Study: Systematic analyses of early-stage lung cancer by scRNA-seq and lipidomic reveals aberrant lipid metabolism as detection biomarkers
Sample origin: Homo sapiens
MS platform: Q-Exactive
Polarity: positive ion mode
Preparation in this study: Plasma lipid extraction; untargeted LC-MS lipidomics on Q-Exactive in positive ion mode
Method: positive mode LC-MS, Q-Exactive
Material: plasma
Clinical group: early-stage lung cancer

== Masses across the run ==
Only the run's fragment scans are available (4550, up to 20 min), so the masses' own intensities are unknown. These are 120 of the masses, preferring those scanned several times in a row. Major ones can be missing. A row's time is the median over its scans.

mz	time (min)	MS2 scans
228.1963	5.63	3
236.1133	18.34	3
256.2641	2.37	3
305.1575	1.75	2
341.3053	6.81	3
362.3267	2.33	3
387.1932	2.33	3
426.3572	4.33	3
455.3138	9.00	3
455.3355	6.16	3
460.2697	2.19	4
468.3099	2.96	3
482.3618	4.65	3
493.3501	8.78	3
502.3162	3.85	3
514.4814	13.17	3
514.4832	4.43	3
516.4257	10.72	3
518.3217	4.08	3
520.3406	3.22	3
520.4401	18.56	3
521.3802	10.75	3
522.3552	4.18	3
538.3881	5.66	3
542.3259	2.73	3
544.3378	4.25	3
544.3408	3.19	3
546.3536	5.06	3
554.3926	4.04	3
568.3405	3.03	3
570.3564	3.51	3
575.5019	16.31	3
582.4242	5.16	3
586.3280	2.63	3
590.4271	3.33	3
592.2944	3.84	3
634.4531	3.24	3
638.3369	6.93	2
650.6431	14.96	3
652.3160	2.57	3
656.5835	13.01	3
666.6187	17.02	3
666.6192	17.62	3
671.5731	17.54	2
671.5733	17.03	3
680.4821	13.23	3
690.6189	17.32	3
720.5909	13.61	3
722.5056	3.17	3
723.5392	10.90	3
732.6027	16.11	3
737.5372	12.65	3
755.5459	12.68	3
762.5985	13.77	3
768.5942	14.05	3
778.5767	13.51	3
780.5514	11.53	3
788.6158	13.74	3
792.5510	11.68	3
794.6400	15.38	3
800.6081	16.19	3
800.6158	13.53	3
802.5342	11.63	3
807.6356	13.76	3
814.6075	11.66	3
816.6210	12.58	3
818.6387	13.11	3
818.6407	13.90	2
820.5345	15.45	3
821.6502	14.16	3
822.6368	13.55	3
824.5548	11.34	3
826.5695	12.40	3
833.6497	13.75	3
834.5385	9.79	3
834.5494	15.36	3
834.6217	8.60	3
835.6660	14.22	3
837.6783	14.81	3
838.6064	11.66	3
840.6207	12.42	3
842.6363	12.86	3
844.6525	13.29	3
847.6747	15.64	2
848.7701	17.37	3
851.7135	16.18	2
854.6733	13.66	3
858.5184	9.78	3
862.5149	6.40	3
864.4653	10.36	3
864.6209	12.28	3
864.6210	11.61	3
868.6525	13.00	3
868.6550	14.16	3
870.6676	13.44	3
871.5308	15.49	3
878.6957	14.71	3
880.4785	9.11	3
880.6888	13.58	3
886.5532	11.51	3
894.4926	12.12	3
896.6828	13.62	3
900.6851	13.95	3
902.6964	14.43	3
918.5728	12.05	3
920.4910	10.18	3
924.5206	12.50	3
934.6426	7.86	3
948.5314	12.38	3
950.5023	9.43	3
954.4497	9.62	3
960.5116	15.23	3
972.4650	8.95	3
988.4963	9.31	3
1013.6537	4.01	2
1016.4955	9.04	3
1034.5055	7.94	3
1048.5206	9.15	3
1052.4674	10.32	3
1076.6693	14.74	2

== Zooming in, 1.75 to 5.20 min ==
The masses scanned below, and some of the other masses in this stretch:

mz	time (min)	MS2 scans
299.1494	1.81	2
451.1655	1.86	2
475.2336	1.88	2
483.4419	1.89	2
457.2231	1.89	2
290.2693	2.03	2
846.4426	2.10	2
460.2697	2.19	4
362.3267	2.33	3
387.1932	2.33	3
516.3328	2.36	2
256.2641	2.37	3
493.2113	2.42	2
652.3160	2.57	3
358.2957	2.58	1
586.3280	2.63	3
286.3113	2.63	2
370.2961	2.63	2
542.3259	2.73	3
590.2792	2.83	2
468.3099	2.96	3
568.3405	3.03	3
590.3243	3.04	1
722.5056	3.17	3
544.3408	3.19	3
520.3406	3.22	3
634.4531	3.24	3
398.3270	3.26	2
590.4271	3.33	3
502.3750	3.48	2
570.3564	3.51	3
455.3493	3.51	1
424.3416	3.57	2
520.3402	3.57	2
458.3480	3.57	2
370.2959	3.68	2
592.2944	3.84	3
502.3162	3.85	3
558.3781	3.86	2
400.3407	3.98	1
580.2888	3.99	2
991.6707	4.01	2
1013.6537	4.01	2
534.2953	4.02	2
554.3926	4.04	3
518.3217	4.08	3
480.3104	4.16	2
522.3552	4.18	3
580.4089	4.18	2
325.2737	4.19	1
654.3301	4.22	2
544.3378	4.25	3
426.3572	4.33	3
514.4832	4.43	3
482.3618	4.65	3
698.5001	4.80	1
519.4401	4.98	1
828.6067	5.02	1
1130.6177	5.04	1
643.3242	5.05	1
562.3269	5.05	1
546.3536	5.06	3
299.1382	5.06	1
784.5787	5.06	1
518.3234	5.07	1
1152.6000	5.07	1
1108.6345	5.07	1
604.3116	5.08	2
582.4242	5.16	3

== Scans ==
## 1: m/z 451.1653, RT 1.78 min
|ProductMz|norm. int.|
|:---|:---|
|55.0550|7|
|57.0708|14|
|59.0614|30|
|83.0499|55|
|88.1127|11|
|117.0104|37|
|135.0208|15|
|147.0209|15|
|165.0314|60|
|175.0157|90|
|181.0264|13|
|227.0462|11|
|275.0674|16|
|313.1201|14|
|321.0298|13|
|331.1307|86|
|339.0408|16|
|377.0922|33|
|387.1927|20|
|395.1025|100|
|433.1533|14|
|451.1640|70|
Tentative composition C19H33O8P2+. Estimated probability 0.61.
Annotated peaks:
451.1640 C19H33O8P2+ precursor
433.1533 C19H31O7P2+ loss of H2O
395.1025 C15H25O8P2+ loss of C4H8
377.0922 C15H23O7P2+ loss of C4H10O
339.0408 C11H17O8P2+
321.0298 C11H15O7P2+
313.1201 C15H22O5P+
227.0462 C10H12O4P+
181.0264 C5H10O5P+
175.0157 C6H8O4P+
165.0314 C5H10O4P+
147.0209 C5H8O3P+
135.0208 C4H8O3P+
83.0499 C5H7O+
57.0708 C4H9+
55.0550 C4H7+

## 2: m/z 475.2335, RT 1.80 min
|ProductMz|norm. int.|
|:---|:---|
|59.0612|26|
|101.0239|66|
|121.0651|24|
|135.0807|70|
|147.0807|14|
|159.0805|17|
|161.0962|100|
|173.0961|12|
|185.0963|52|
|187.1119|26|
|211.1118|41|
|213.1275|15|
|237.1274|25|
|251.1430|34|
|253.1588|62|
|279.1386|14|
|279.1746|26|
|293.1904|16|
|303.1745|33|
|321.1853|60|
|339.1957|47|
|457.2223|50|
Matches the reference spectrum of Methylprednisolone hemisuccinate. Formula C26H34O8, ion [M+H]+, structure O=C(CCC(=O)O)OCC(=O)C1(O)CCC2C3CC(C)C4=CC(=O)C=CC4(C)C3C(O)CC21C. The isomer CC1=C2CC(=O)C=CC2(C)C2C(O)CC3(C)C(CCC3(O)C(=O)COC(=O)CCC(=O)O)C2C1 fits about as well. Compound class: Lipids and lipid-like molecules / Steroids and steroid derivatives.
Annotated peaks:
457.2223 C26H33O7+ loss of H2O
339.1957 C22H27O3+
321.1853 C22H25O2+
293.1904 C21H25O+
279.1746 C20H23O+
279.1386 C19H19O2+
253.1588 C18H21O+
251.1430 C18H19O+
237.1274 C17H17O+
213.1275 C15H17O+
211.1118 C15H15O+
187.1119 C13H15O+
185.0963 C13H13O+
173.0961 C12H13O+
161.0962 C11H13O+
159.0805 C11H11O+
147.0807 C10H11O+
135.0807 C9H11O+
121.0651 C8H9O+
101.0239 C4H5O3+

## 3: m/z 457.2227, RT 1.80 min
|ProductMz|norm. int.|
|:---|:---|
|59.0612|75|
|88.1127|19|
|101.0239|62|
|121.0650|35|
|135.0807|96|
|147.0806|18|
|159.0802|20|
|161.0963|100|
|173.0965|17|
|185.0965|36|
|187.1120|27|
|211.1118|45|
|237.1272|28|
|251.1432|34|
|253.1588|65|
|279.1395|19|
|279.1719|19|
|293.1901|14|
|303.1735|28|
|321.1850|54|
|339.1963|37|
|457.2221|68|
Elutes with scan 2, and together they fit one molecule, C26H34O8, as [M+H]+ there and [M+H-H2O]+ here. [M+H-H2O]+ of C26H34O8: Methylprednisolone hemisuccinate, CC1CC2C(C(O)CC3(C)C2CCC3(O)C(=O)COC(=O)CCC(=O)O)C2(C)C=CC(=O)C=C12, or an isomer much like it. Estimated probability 0.91. Class: Steroids and steroid derivatives.
Possible structures (probability):
0.47 Methylprednisolone hemisuccinate, CC1CC2C(C(O)CC3(C)C2CCC3(O)C(=O)COC(=O)CCC(=O)O)C2(C)C=CC(=O)C=C12 as [M+H-H2O]+
0.14 CC1CC2C(C(OC(=O)CCC(=O)O)CC3(C)C2CCC3(O)C(=O)CO)C2(C)C=CC(=O)C=C12 as [M+H-H2O]+
0.12 CC1CC2C(=CCC3(C)C2CCC3(O)C(=O)COC(=O)CCC(=O)O)C2(C)C=CC(=O)C=C12 as [M+H]+
0.10 CC1CC2C(C(O)CC3(C)C2CCC3(OC(=O)CCC(=O)O)C(=O)CO)C2(C)C=CC(=O)C=C12 as [M+H-H2O]+
0.17 other
Annotated peaks:
457.2221 C26H33O7+ precursor
339.1963 C22H27O3+
321.1850 C22H25O2+
303.1735 C22H23O+
293.1901 C21H25O+
279.1395 C19H19O2+
253.1588 C18H21O+
251.1432 C18H19O+
237.1272 C17H17O+
211.1118 C15H15O+
187.1120 C13H15O+
185.0965 C13H13O+
173.0965 C12H13O+
161.0963 C11H13O+
159.0802 C11H11O+
147.0806 C10H11O+
135.0807 C9H11O+
121.0650 C8H9O+
101.0239 C4H5O3+

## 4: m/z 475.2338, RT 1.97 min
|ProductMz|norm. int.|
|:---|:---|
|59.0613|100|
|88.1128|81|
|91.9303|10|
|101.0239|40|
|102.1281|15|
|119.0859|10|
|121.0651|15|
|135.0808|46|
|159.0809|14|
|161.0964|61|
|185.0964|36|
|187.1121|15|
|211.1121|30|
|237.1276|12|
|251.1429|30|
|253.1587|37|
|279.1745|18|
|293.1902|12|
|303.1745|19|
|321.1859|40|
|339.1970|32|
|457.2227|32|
Tentatively Methylprednisolone hemisuccinate, CC1CC2C(C(O)CC3(C)C2CCC3(O)C(=O)COC(=O)CCC(=O)O)C2(C)C=CC(=O)C=C12 (C26H34O8, [M+H]+). Estimated probability 0.54. Class: Steroids and steroid derivatives.
Possible structures for C26H34O8 [M+H]+ (probability):
0.54 Methylprednisolone hemisuccinate, CC1CC2C(C(O)CC3(C)C2CCC3(O)C(=O)COC(=O)CCC(=O)O)C2(C)C=CC(=O)C=C12
0.10 CC1CC2C(C(OC(=O)CCC(=O)O)CC3(C)C2CCC3(O)C(=O)CO)C2(C)C=CC(=O)C=C12
0.09 CC1CC2C(C(O)CC3(C)C2CCC3(OC(=O)CCC(=O)O)C(=O)CO)C2(C)C=CC(=O)C=C12
0.04 CC1=CC(=O)C=C2CCC3C(C(O)CC4(C)C3CCC4(O)C(=O)COC(=O)CCC(=O)O)C12C
0.23 other
Annotated peaks:
457.2227 C26H33O7+ loss of H2O
339.1970 C22H27O3+
321.1859 C22H25O2+
293.1902 C21H25O+
279.1745 C20H23O+
253.1587 C18H21O+
251.1429 C18H19O+
237.1276 C17H17O+
211.1121 C15H15O+
187.1121 C13H15O+
185.0964 C13H13O+
161.0964 C11H13O+
159.0809 C11H11O+
135.0808 C9H11O+
121.0651 C8H9O+
119.0859 C9H11+
101.0239 C4H5O3+

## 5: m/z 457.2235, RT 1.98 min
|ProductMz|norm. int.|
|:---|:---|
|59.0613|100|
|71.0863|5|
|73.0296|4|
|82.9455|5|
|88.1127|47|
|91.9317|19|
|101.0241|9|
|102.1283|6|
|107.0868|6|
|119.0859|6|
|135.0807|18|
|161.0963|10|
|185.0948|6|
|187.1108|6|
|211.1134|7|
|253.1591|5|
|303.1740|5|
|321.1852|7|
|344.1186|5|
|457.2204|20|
Appears at about the same time as scan 2, and the two masses fit one molecule, C26H34O8, as [M+H]+ there and [M+H-H2O]+ here. That would make the ion C26H33O7+.

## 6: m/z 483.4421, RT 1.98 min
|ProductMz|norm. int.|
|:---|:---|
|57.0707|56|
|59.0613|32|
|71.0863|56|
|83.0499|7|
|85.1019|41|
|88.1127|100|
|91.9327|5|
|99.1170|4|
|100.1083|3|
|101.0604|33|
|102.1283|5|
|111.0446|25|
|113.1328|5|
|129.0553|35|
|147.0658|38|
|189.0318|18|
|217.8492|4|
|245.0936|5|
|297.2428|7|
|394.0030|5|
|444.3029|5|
C30H59O4+; most likely C30H58O4 as [M+H]+. No structure assigned. Estimated probability 0.91. Class: Fatty Acyls. This scan alone may not settle the call.
Possible structures for C30H58O4 [M+H]+ (probability):
0.21 bis(10-methylundecyl) hexanedioate, CC(C)CCCCCCCCCOC(=O)CCCCC(=O)OCCCCCCCCCC(C)C
0.08 didodecyl hexanedioate, CCCCCCCCCCCCOC(=O)CCCCC(=O)OCCCCCCCCCCCC
0.04 bis(2-ethyldecyl) hexanedioate, CCCCCCCCC(CC)COC(=O)CCCCC(=O)OCC(CC)CCCCCCCC
0.04 bis(2-butyloctyl) hexanedioate, CCCCCCC(CCCC)COC(=O)CCCCC(=O)OCC(CCCC)CCCCCC
0.63 other
Annotated peaks:
297.2428 C18H33O3+
147.0658 C6H11O4+
129.0553 C6H9O3+
113.1328 C8H17+
111.0446 C6H7O2+
101.0604 C5H9O2+
85.1019 C6H13+
83.0499 C5H7O+
71.0863 C5H11+
57.0707 C4H9+

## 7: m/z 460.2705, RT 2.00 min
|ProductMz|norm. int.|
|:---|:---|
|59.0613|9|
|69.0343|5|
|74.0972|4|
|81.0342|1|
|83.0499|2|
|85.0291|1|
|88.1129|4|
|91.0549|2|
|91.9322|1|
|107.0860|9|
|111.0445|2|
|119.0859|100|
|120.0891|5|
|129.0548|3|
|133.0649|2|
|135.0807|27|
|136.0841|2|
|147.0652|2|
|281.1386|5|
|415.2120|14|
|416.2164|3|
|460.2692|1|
By mass alone: 119.0859 C9H11+, 107.0860 C8H11+, 59.0613 C2H7N2+. No confident formula. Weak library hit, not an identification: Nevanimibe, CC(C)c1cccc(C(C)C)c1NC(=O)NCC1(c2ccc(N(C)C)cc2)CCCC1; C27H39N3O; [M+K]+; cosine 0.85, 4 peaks.

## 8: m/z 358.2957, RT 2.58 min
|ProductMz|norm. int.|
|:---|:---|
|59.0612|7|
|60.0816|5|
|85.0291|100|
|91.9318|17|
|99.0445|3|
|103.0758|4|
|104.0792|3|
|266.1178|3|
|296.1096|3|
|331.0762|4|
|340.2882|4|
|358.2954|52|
The ion is C20H40NO4+. Estimated probability 0.96. Class: Fatty Acyls.
Annotated peaks:
358.2954 C20H40NO4+ precursor
340.2882 C20H38NO3+ loss of H2O
85.0291 C4H5O2+
60.0816 C3H10N+

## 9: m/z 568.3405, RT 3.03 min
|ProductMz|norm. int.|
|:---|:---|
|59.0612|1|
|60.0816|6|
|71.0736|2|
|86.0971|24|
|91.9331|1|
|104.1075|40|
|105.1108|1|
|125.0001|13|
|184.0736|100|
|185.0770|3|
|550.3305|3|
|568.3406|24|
Fragments are those of a lysophosphatidylcholine. Mass fits LPC 22:6, C30H50NO7P, as [M+H]+.
Annotated peaks:
568.3406 C30H51NO7P+ precursor
184.0736 C5H15NO4P+
125.0001 C2H6O4P+
104.1075 C5H14NO+
86.0971 C5H12N+
60.0816 C3H10N+

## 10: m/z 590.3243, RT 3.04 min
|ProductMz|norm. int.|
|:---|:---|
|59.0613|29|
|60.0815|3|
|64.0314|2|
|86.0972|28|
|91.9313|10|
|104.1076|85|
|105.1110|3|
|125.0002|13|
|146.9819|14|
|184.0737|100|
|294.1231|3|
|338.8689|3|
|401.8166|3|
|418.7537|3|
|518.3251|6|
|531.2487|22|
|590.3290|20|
Comes out with scan 9, and the two masses fit one molecule, C30H50NO7P, as [M+H]+ there and [M+Na]+ here. So this ion is probably C30H50NNaO7P+.
Annotated peaks:
590.3290 C30H50NNaO7P+ precursor
531.2487 C27H41NaO7P+ loss of C3H9N
146.9819 C2H5NaO4P+
104.1076 C5H14NO+
86.0972 C5H12N+

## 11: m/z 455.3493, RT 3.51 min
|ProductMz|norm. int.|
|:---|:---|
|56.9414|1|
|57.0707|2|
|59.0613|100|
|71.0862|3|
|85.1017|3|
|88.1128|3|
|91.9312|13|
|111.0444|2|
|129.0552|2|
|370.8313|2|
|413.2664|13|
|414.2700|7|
The ion is C25H47N2O5+. This ion alone may not settle the call. Estimated probability 0.93.
Annotated peaks:
59.0613 C2H7N2+

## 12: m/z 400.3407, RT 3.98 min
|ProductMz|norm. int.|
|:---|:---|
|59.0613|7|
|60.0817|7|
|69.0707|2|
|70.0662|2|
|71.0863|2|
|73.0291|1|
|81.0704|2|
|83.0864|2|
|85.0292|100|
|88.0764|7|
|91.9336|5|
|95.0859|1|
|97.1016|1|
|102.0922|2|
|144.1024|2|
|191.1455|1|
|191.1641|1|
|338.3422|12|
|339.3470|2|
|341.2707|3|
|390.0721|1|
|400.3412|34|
[M+H]+ of CAR 16:0, C23H45NO4 (rule-based lipid annotation).
Annotated peaks:
400.3412 C23H46NO4+ precursor
338.3422 C22H44NO+ loss of CH2O3
88.0764 C4H10NO+
85.0292 C4H5O2+
60.0817 C3H10N+

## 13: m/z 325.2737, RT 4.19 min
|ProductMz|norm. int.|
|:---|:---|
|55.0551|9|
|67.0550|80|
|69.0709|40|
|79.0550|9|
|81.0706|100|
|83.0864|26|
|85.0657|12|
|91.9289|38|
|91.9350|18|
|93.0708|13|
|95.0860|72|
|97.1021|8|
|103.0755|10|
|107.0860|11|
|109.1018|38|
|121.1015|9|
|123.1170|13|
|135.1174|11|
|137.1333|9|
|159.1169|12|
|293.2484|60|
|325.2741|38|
The ion is C20H37O3+. This scan alone may not settle the call. Estimated probability 0.97.
Annotated peaks:
325.2741 C20H37O3+ precursor
293.2484 C19H33O2+ loss of CH4O
159.1169 C12H15+
137.1333 C10H17+
135.1174 C10H15+
123.1170 C9H15+
121.1015 C9H13+
109.1018 C8H13+
107.0860 C8H11+
103.0755 C5H11O2+
97.1021 C7H13+
95.0860 C7H11+
93.0708 C7H9+
85.0657 C5H9O+
83.0864 C6H11+
81.0706 C6H9+
79.0550 C6H7+
69.0709 C5H9+
67.0550 C5H7+
55.0551 C4H7+

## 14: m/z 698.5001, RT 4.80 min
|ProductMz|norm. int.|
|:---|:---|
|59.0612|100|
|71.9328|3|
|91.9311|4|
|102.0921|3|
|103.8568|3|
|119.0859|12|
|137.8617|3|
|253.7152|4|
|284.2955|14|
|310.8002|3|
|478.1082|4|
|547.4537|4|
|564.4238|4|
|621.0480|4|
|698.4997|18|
By mass alone: 119.0859 C9H11+, 59.0612 C2H7N2+. No confident formula. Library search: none.

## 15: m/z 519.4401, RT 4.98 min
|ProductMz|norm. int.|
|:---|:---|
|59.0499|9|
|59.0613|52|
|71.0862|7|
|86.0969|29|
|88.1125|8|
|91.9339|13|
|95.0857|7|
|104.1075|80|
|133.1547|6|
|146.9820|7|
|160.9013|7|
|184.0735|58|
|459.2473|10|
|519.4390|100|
By mass alone: 104.1075 C5H14NO+, 95.0857 C7H11+, 88.1125 C5H14N+, 86.0969 C5H12N+, 71.0862 C5H11+, 59.0613 C2H7N2+, 59.0499 C3H7O+. No confident formula. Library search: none.

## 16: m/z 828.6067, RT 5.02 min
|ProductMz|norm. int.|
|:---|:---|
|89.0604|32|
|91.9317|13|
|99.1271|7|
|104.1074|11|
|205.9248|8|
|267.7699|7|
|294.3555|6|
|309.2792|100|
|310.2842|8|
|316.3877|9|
Tentatively CCCCCCCCC=CCCCCCCCC(=O)OCCOCCOCCOCCOCCOCCOCCOCCOCCOCCOCCOCCO or a related isomer (C42H82O14, [M+NH4]+). This scan alone may not settle the call. Estimated probability 0.62.
Annotated peaks:
309.2792 C20H37O2+
89.0604 C4H9O2+

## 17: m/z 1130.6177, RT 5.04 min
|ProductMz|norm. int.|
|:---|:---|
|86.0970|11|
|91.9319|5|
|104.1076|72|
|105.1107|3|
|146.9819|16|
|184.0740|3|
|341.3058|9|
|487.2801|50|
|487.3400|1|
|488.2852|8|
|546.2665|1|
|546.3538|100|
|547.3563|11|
By mass alone: 104.1076 C5H14NO+, 86.0970 C5H12N+. No confident formula. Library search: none.

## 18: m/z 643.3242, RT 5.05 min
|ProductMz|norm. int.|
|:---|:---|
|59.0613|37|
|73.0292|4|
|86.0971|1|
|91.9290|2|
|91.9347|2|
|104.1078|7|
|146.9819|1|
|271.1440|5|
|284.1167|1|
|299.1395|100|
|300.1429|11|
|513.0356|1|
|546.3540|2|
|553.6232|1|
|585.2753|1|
By mass alone: 104.1078 C5H14NO+, 59.0613 C2H7N2+. No confident formula. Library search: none.

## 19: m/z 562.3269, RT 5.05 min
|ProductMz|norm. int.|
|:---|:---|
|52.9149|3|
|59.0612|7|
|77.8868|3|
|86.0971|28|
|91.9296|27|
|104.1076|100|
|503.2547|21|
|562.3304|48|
A weak lead: LPC 18:0, C26H54NO7P, [M+K]+. Estimated probability 0.55.
Annotated peaks:
562.3304 C26H54KNO7P+ precursor
503.2547 C23H45KO7P+ loss of C3H9N
104.1076 C5H14NO+
86.0971 C5H12N+

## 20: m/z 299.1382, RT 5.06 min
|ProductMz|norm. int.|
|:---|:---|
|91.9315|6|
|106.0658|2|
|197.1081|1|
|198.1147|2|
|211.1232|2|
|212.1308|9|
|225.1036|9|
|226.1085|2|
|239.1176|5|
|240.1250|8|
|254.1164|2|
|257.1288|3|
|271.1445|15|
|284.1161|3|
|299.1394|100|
Neutral losses: CO to 271.1445, C2H2O to 257.1288, CH3NO to 254.1164, C2H4O2 to 239.1176. Tentative formulas, best first: C17H19N2O3+ 0.66. Top candidate: [M+H]+ of C17H18N2O3. If C17H19N2O3+: assigned product ions: 271.1445 C16H19N2O2+, 257.1288 C15H17N2O2+, 239.1176 C15H15N2O+, 225.1036 C14H13N2O+, 211.1232 C14H15N2+, 197.1081 C13H13N2+, 106.0658 C7H8N+. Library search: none.

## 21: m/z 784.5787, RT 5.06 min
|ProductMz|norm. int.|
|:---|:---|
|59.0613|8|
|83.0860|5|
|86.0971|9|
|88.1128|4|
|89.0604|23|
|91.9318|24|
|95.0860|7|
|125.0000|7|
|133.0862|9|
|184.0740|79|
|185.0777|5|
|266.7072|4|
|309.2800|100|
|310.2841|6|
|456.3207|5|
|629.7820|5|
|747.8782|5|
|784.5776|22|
By mass alone: 95.0860 C7H11+, 89.0604 C4H9O2+, 86.0971 C5H12N+, 83.0860 C6H11+, 59.0613 C2H7N2+. No confident formula. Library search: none.

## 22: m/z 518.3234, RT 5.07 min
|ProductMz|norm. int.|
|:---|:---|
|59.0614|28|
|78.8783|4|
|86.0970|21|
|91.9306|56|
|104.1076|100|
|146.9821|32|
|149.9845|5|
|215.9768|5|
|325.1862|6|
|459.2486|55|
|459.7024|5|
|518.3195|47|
A weak lead: LPC 16:0, C24H50NO7P, [M+Na]+. Estimated probability 0.69.
Annotated peaks:
518.3195 C24H50NNaO7P+ precursor
459.2486 C21H41NaO7P+ loss of C3H9N
146.9821 C2H5NaO4P+
104.1076 C5H14NO+
86.0970 C5H12N+

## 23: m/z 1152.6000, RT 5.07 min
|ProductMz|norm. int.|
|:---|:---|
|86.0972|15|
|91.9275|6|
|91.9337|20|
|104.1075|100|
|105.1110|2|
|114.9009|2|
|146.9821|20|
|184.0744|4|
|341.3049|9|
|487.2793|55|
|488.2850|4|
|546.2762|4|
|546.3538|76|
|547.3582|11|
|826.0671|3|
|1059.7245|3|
By mass alone: 104.1075 C5H14NO+, 86.0972 C5H12N+. No confident formula. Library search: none.

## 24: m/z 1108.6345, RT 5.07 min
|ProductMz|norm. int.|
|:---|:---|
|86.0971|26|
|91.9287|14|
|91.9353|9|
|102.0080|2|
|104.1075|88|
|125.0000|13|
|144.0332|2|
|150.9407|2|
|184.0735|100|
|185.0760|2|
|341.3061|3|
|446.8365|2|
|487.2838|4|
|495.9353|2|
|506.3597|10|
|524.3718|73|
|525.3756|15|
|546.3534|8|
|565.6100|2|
By mass alone: 104.1075 C5H14NO+, 86.0971 C5H12N+. No confident formula. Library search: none.

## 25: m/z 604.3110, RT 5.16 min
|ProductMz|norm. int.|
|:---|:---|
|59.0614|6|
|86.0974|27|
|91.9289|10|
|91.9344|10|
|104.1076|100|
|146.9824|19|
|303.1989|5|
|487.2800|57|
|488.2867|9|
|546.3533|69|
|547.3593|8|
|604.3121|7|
By mass alone: 104.1076 C5H14NO+, 86.0974 C5H12N+, 59.0614 C2H7N2+. No confident formula. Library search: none.

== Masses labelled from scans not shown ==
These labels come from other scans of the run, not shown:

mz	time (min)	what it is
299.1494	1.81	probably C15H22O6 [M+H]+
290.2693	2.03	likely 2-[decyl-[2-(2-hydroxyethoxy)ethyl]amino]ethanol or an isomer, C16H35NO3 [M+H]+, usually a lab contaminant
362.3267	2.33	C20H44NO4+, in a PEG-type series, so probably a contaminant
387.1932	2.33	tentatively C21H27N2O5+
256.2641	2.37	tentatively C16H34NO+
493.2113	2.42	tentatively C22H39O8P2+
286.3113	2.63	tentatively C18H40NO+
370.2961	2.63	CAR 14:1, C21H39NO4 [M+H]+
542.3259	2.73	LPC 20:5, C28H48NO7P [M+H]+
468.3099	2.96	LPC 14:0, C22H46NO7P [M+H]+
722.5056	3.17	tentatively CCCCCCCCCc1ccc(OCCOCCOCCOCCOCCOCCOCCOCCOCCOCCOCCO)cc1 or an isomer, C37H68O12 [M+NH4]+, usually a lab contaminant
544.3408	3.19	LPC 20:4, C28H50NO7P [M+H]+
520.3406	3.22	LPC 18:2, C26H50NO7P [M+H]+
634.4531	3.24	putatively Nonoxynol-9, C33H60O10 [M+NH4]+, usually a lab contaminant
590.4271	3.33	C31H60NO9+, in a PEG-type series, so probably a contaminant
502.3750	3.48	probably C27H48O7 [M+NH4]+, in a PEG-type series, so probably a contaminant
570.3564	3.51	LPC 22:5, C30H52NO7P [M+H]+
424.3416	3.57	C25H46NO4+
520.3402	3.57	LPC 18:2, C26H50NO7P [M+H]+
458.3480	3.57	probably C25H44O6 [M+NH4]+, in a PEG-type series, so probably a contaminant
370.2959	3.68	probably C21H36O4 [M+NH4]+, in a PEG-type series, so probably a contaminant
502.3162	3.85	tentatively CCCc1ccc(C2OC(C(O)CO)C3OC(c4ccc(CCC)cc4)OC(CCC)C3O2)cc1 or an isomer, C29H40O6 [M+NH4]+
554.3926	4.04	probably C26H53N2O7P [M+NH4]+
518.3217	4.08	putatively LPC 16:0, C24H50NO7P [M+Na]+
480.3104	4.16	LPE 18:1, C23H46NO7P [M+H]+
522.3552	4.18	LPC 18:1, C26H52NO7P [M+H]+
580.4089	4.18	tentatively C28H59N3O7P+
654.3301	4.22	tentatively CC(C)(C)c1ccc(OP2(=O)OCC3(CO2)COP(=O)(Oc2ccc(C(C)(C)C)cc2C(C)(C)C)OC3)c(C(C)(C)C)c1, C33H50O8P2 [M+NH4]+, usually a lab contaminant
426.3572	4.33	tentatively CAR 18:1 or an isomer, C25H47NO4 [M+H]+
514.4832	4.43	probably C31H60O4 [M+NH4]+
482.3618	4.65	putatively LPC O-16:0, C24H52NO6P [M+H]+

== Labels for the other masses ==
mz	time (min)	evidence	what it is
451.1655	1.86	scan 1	tentatively C19H33O8P2+
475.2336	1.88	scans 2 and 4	putatively Methylprednisolone hemisuccinate or an isomer, C26H34O8 [M+H]+
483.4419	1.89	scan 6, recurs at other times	probably C30H58O4 [M+H]+ (perhaps background, or a peak's tail)
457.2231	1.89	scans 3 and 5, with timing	probably [M+H-H2O]+ of the molecule that gives 475.2336 (putatively Methylprednisolone hemisuccinate or an isomer)
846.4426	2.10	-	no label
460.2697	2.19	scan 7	no label
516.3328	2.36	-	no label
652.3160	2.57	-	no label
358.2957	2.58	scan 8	C20H40NO4+
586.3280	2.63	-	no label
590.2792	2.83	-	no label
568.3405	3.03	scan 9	LPC 22:6, C30H50NO7P [M+H]+
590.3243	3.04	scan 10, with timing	probably [M+Na]+ of the molecule that gives 568.3405 (LPC 22:6)
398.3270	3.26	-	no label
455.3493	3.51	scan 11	probably C25H47N2O5+
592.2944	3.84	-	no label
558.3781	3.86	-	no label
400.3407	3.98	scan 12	CAR 16:0, C23H45NO4 [M+H]+
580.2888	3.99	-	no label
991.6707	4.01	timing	probably [2M+H]+ of the molecule that gives 518.3217 (putatively LPC 16:0)
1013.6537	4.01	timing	probably [2M+Na]+ of the molecule that gives 518.3217 (putatively LPC 16:0)
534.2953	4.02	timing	probably [M+K]+ of the molecule that gives 518.3217 (putatively LPC 16:0)
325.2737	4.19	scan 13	probably C20H37O3+
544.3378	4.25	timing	probably [M+Na]+ of the molecule that gives 522.3552 (LPC 18:1)
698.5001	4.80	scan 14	no label
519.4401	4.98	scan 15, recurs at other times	no label (perhaps background, or a peak's tail)
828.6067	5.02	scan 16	tentatively CCCCCCCCC=CCCCCCCCC(=O)OCCOCCOCCOCCOCCOCCOCCOCCOCCOCCOCCOCCO or an isomer, C42H82O14 [M+NH4]+, usually a lab contaminant
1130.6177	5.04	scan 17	no label
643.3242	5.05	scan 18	no label
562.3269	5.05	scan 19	tentatively LPC 18:0, C26H54NO7P [M+K]+
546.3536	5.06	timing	probably [M+Na]+ of the molecule that gives 562.3269 (tentatively LPC 18:0)
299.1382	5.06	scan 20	no label
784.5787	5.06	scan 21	no label
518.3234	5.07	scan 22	tentatively LPC 16:0, C24H50NO7P [M+Na]+
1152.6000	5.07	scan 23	no label
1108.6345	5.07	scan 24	no label
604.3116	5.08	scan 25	no label
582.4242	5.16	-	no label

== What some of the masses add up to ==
- At 1.88 min, 2 masses probably come from one molecule, putatively Methylprednisolone hemisuccinate or an isomer (C26H34O8): 475.2336 [M+H]+ and 457.2231 [M+H-H2O]+.
- At 3.03 min, 2 masses probably come from one molecule, LPC 22:6 (C30H50NO7P): 568.3405 [M+H]+ and 590.3243 [M+Na]+.
- At 4.08 min, 4 masses probably come from one molecule, putatively LPC 16:0 (C24H50NO7P): 518.3217 [M+Na]+, 534.2953 [M+K]+, 991.6707 [2M+H]+ and 1013.6537 [2M+Na]+.
- At 4.18 min, 2 masses probably come from one molecule, LPC 18:1 (C26H52NO7P): 522.3552 [M+H]+ and 544.3378 [M+Na]+.
- At 5.05 min, 2 masses probably come from one molecule, tentatively LPC 18:0 (C26H54NO7P): 562.3269 [M+K]+ and 546.3536 [M+Na]+.